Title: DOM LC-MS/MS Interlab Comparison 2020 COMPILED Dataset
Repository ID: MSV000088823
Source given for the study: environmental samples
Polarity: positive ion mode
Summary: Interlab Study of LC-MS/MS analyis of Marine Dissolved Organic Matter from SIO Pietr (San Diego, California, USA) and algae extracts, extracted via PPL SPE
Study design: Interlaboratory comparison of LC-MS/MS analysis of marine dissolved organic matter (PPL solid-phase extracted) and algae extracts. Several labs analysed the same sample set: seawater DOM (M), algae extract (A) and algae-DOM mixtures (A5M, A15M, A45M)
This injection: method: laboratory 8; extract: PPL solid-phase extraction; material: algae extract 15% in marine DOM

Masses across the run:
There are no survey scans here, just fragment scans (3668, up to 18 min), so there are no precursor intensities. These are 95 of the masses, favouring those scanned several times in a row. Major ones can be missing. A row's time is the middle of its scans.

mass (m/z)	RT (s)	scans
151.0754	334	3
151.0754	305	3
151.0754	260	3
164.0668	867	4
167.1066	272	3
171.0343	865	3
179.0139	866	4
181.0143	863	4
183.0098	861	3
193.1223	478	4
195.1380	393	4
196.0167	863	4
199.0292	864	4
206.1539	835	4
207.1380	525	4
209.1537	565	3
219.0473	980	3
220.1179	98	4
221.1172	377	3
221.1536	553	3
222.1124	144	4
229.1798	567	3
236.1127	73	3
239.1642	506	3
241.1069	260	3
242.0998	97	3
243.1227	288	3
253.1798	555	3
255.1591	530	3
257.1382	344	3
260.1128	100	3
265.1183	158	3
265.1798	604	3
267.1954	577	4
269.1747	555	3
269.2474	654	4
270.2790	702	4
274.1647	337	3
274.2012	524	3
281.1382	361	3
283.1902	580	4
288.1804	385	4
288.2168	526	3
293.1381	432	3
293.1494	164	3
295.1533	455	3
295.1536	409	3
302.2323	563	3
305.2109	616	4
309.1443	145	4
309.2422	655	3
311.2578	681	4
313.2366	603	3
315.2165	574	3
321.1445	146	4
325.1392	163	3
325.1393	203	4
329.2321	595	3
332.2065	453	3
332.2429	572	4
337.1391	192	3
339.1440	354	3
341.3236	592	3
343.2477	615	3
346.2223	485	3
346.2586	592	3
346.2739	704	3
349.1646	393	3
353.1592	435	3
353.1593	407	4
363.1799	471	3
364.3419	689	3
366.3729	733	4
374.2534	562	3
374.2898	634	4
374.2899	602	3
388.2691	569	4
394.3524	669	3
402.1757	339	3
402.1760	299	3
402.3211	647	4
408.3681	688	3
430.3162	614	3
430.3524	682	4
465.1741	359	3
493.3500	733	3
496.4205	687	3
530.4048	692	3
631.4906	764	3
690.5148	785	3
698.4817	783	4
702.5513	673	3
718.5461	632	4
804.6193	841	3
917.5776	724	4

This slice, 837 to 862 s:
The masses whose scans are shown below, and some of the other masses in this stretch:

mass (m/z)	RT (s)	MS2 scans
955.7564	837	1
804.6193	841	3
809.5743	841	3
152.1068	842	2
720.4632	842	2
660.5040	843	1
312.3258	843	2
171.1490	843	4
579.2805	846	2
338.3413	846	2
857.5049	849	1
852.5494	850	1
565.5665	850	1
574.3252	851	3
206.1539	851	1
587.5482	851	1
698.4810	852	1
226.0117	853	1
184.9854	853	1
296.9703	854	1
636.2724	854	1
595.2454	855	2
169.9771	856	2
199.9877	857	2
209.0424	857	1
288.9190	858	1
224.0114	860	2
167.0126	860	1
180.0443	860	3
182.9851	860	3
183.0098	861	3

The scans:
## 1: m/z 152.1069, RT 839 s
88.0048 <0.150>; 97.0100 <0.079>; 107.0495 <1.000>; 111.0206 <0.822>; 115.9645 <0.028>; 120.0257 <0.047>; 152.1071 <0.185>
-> Tentative composition C9H14NO+. (p = 0.89).
Peak formulas, by exact mass:
107.0495 C7H7O+
152.1071 C9H14NO+ (precursor)

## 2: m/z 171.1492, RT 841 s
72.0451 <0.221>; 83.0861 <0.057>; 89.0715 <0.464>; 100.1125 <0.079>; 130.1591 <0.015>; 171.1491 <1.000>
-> C9H19N2O+; most likely C9H18N2O as [M+H]+. No structure assigned. (p = 0.89).
Chance of each structure for C9H18N2O [M+H]+:
3-Cyclohexyl-1,1-dimethylurea, CN(C)C(=O)NC1CCCCC1: 0.28
other: 0.72
Peak formulas, by exact mass:
72.0451 C3H6NO+
83.0861 C6H11+
89.0715 C3H9N2O+
100.1125 C6H14N+
171.1491 C9H19N2O+ (precursor)

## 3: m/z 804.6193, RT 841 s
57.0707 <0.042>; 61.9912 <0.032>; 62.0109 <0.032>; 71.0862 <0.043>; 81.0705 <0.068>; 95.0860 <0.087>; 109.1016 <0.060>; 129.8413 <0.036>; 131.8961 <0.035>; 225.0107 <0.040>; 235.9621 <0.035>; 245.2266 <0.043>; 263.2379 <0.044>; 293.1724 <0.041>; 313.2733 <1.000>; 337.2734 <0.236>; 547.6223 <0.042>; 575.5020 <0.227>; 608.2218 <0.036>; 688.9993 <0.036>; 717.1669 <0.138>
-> By mass alone: 109.1016 C8H13+, 95.0860 C7H11+, 81.0705 C6H9+. No formula scored well. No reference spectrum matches.

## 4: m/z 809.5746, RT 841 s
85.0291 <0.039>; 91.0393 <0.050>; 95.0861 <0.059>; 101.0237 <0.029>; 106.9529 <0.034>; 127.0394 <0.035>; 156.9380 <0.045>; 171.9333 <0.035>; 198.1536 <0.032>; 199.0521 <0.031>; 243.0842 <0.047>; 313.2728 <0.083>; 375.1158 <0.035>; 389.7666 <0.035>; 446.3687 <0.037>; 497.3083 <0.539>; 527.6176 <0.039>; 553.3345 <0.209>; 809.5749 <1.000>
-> Tentative composition C44H82NaO11+. (p = 0.53).
Peak formulas, by exact mass:
85.0291 C4H5O2+
91.0393 C3H7O3+
95.0861 C7H11+
101.0237 C4H5O3+
127.0394 C6H7O3+
243.0842 C9H16NaO6+
497.3083 C25H46NaO8+
553.3345 C28H50NaO9+
809.5749 C44H82NaO11+ (precursor)

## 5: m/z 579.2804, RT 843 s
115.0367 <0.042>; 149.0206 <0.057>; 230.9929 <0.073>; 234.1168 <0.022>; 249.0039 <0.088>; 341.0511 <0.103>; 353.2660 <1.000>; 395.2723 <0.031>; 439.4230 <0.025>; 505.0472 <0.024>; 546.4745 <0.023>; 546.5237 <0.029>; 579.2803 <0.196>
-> Likely the lipid SQMG 16:0 (C25H48O11S, [M+Na]+). (p = 0.87).
Peak formulas, by exact mass:
115.0367 C3H8NaO3+
341.0511 C9H18NaO10S+
353.2660 C19H38NaO4+
579.2803 C25H48NaO11S+ (precursor)

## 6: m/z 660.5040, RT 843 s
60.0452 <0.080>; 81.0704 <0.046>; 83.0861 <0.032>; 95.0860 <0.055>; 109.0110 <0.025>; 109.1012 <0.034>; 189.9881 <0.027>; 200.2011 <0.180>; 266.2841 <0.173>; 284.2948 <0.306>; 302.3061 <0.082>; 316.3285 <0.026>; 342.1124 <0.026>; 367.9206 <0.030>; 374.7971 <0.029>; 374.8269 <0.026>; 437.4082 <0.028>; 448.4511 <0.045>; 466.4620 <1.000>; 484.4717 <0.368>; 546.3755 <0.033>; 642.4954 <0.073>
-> C36H70NO9+; most likely C36H69NO9 as [M+H]+. No structure assigned. (p = 0.99). Class: Sphingolipids.
Chance of each structure for C36H69NO9 [M+H]+:
CCCCCCCCCCCCCCCC(O)C(COC1OC(C(=O)O)C(O)C(O)C1O)NC(=O)CCCCCCCCCCC (in silico): 0.20
other: 0.80
Peak formulas, by exact mass:
60.0452 C2H6NO+
81.0704 C6H9+
95.0860 C7H11+
200.2011 C12H26NO+
266.2841 C18H36N+
284.2948 C18H38NO+
302.3061 C18H40NO2+
448.4511 C30H58NO+
466.4620 C30H60NO2+
642.4954 C36H68NO8+

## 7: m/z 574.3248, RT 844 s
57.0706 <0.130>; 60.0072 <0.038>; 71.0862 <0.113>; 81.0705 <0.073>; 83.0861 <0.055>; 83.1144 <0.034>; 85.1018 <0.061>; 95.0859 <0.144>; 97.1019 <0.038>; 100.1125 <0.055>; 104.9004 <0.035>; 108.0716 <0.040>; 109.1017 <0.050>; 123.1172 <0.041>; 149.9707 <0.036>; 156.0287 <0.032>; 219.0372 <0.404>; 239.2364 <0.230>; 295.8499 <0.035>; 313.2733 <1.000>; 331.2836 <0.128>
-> The ion is C25H52NO11S+.

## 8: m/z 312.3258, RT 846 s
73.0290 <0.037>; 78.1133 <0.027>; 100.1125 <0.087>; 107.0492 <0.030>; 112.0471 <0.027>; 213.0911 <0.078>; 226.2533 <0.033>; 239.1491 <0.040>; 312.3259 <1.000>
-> Tentative composition C20H42NO+. This scan alone may not settle the call.

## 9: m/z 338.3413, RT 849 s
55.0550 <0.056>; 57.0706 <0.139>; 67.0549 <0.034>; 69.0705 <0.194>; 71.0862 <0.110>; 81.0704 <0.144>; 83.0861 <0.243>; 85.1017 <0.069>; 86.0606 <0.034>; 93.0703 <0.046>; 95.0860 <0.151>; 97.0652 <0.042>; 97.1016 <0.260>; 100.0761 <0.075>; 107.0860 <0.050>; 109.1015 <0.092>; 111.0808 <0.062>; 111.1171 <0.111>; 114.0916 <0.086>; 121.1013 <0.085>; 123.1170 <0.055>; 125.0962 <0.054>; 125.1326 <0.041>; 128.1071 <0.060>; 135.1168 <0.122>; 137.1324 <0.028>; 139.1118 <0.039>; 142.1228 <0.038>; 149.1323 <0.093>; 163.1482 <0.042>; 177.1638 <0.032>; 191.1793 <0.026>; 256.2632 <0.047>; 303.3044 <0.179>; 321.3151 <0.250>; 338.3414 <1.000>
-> C22H44NO+; most likely C22H43NO as [M+H]+. No structure assigned. (p = 0.96).
Peak formulas, by exact mass:
55.0550 C4H7+
57.0706 C4H9+
67.0549 C5H7+
69.0705 C5H9+
71.0862 C5H11+
81.0704 C6H9+
83.0861 C6H11+
85.1017 C6H13+
86.0606 C4H8NO+
93.0703 C7H9+
95.0860 C7H11+
97.0652 C6H9O+
97.1016 C7H13+
100.0761 C5H10NO+
107.0860 C8H11+
109.1015 C8H13+
111.0808 C7H11O+
111.1171 C8H15+
114.0916 C6H12NO+
121.1013 C9H13+
123.1170 C9H15+
125.0962 C8H13O+
125.1326 C9H17+
128.1071 C7H14NO+
135.1168 C10H15+
137.1324 C10H17+
139.1118 C9H15O+
142.1228 C8H16NO+
149.1323 C11H17+
163.1482 C12H19+
177.1638 C13H21+
256.2632 C16H34NO+
303.3044 C22H39+
321.3151 C22H41O+
338.3414 C22H44NO+ (precursor)

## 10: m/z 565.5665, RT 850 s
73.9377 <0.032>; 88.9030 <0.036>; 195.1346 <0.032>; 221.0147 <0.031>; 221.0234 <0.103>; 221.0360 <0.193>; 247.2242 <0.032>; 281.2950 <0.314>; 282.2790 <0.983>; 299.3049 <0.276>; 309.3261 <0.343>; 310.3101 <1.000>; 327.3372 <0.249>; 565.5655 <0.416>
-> Likely N-[2-(hexadecanoylamino)ethyl]octadecanamide, CCCCCCCCCCCCCCCCCC(=O)NCCNC(=O)CCCCCCCCCCCCCCC or a close isomer (C36H72N2O2, [M+H]+). (p = 0.73). Class: Fatty Acyls.
Peak formulas, by exact mass:
281.2950 C18H37N2+
282.2790 C18H36NO+
310.3101 C20H40NO+
327.3372 C20H43N2O+
565.5655 C36H73N2O2+ (precursor)

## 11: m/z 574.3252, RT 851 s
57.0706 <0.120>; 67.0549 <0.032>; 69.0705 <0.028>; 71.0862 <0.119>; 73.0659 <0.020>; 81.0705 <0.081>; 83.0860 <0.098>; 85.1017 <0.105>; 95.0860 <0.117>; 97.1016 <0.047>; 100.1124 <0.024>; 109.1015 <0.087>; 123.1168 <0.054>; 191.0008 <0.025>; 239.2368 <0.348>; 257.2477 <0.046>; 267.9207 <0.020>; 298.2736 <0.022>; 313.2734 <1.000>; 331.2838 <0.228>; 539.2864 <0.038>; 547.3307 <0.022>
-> The ion is C25H52NO11S+.

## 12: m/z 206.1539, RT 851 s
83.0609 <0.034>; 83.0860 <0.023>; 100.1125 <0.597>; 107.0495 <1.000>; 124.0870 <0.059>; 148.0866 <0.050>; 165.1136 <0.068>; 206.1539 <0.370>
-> C13H20NO+; most likely C13H19NO as [M+H]+. No structure assigned. (p = 0.97).
Chance of each structure for C13H19NO [M+H]+:
2-[(cyclohexylamino)methyl]phenol, Oc1ccccc1CNC1CCCCC1: 0.46
other: 0.54
Peak formulas, by exact mass:
100.1125 C6H14N+
107.0495 C7H7O+
206.1539 C13H20NO+ (precursor)

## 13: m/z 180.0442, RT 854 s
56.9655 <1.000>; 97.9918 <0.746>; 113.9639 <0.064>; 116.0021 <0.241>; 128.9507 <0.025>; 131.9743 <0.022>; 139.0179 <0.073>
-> Probably not a sample metabolite as such: calcium adduct ion, CaC6H10N3O+. (p = 0.94)

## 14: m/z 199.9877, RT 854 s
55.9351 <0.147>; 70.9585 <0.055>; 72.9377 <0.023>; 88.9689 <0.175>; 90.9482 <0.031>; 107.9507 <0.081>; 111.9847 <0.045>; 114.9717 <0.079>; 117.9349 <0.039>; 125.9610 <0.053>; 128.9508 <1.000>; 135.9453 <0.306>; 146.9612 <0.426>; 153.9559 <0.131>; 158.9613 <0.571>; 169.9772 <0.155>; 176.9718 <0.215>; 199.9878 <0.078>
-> Reads as inorganic or metal-containing ion. (p = 0.80)

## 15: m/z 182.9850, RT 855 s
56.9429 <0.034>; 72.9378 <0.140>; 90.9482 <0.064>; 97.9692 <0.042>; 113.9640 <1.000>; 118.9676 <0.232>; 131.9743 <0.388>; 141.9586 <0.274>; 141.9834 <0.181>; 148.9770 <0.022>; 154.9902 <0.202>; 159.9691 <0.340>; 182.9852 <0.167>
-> Reads as inorganic or metal-containing ion. (p = 0.80)

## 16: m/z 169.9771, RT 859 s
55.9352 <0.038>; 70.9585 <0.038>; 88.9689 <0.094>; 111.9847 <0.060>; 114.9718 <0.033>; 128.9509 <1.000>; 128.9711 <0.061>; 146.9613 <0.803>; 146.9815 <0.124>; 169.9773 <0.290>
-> Reads as inorganic or metal-containing ion. (p = 0.80)

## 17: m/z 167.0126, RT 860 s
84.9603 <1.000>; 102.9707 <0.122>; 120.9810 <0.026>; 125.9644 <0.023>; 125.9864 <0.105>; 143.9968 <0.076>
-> Probably not a sample metabolite as such: calcium adduct ion, CaC5H7N2O2+. (p = 0.89)

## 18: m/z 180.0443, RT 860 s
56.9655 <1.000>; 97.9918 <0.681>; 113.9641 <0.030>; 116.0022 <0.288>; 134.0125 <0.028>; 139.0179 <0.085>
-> Probably not a sample metabolite as such: calcium adduct ion, CaC6H10N3O+. (p = 0.94)

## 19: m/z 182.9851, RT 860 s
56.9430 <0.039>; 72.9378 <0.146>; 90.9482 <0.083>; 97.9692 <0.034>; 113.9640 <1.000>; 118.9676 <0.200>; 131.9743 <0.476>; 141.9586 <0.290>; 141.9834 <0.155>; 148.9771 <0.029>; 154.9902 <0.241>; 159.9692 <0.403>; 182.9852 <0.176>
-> Reads as inorganic or metal-containing ion. (p = 0.80)

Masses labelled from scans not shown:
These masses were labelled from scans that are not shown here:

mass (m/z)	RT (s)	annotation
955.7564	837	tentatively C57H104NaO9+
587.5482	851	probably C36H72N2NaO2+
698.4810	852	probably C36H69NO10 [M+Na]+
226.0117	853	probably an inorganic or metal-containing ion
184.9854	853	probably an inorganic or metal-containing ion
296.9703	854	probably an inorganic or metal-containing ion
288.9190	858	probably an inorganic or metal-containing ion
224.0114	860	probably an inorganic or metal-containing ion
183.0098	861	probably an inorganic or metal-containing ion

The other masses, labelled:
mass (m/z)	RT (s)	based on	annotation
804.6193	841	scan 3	unknown
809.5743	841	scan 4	tentatively C44H82NaO11+
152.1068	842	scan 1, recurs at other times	tentatively C9H14NO+ (perhaps background, or a peak's tail)
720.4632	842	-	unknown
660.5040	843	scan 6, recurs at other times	probably C36H69NO9 [M+H]+ (perhaps background, or a peak's tail)
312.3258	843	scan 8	tentatively C20H42NO+
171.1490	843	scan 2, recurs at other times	probably C9H18N2O [M+H]+ (perhaps background, or a peak's tail)
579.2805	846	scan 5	likely SQMG 16:0, C25H48O11S [M+Na]+
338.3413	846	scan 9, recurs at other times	probably C22H43NO [M+H]+ (perhaps background, or a peak's tail)
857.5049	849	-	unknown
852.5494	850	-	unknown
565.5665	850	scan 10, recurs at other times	likely N-[2-(hexadecanoylamino)ethyl]octadecanamide or an isomer, C36H72N2O2 [M+H]+, usually a lab contaminant (perhaps background, or a peak's tail)
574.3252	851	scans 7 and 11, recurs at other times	probably C25H52NO11S+ (perhaps background, or a peak's tail)
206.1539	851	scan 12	probably C13H19NO [M+H]+
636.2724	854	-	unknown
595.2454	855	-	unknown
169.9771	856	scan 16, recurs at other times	probably an inorganic or metal-containing ion (perhaps background, or a peak's tail)
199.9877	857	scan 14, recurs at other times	probably an inorganic or metal-containing ion (perhaps background, or a peak's tail)
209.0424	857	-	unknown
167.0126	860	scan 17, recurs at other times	probably a calcium adduct ion (perhaps background, or a peak's tail)
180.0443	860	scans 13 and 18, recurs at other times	probably a calcium adduct ion (perhaps background, or a peak's tail)
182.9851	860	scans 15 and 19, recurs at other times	probably an inorganic or metal-containing ion (perhaps background, or a peak's tail)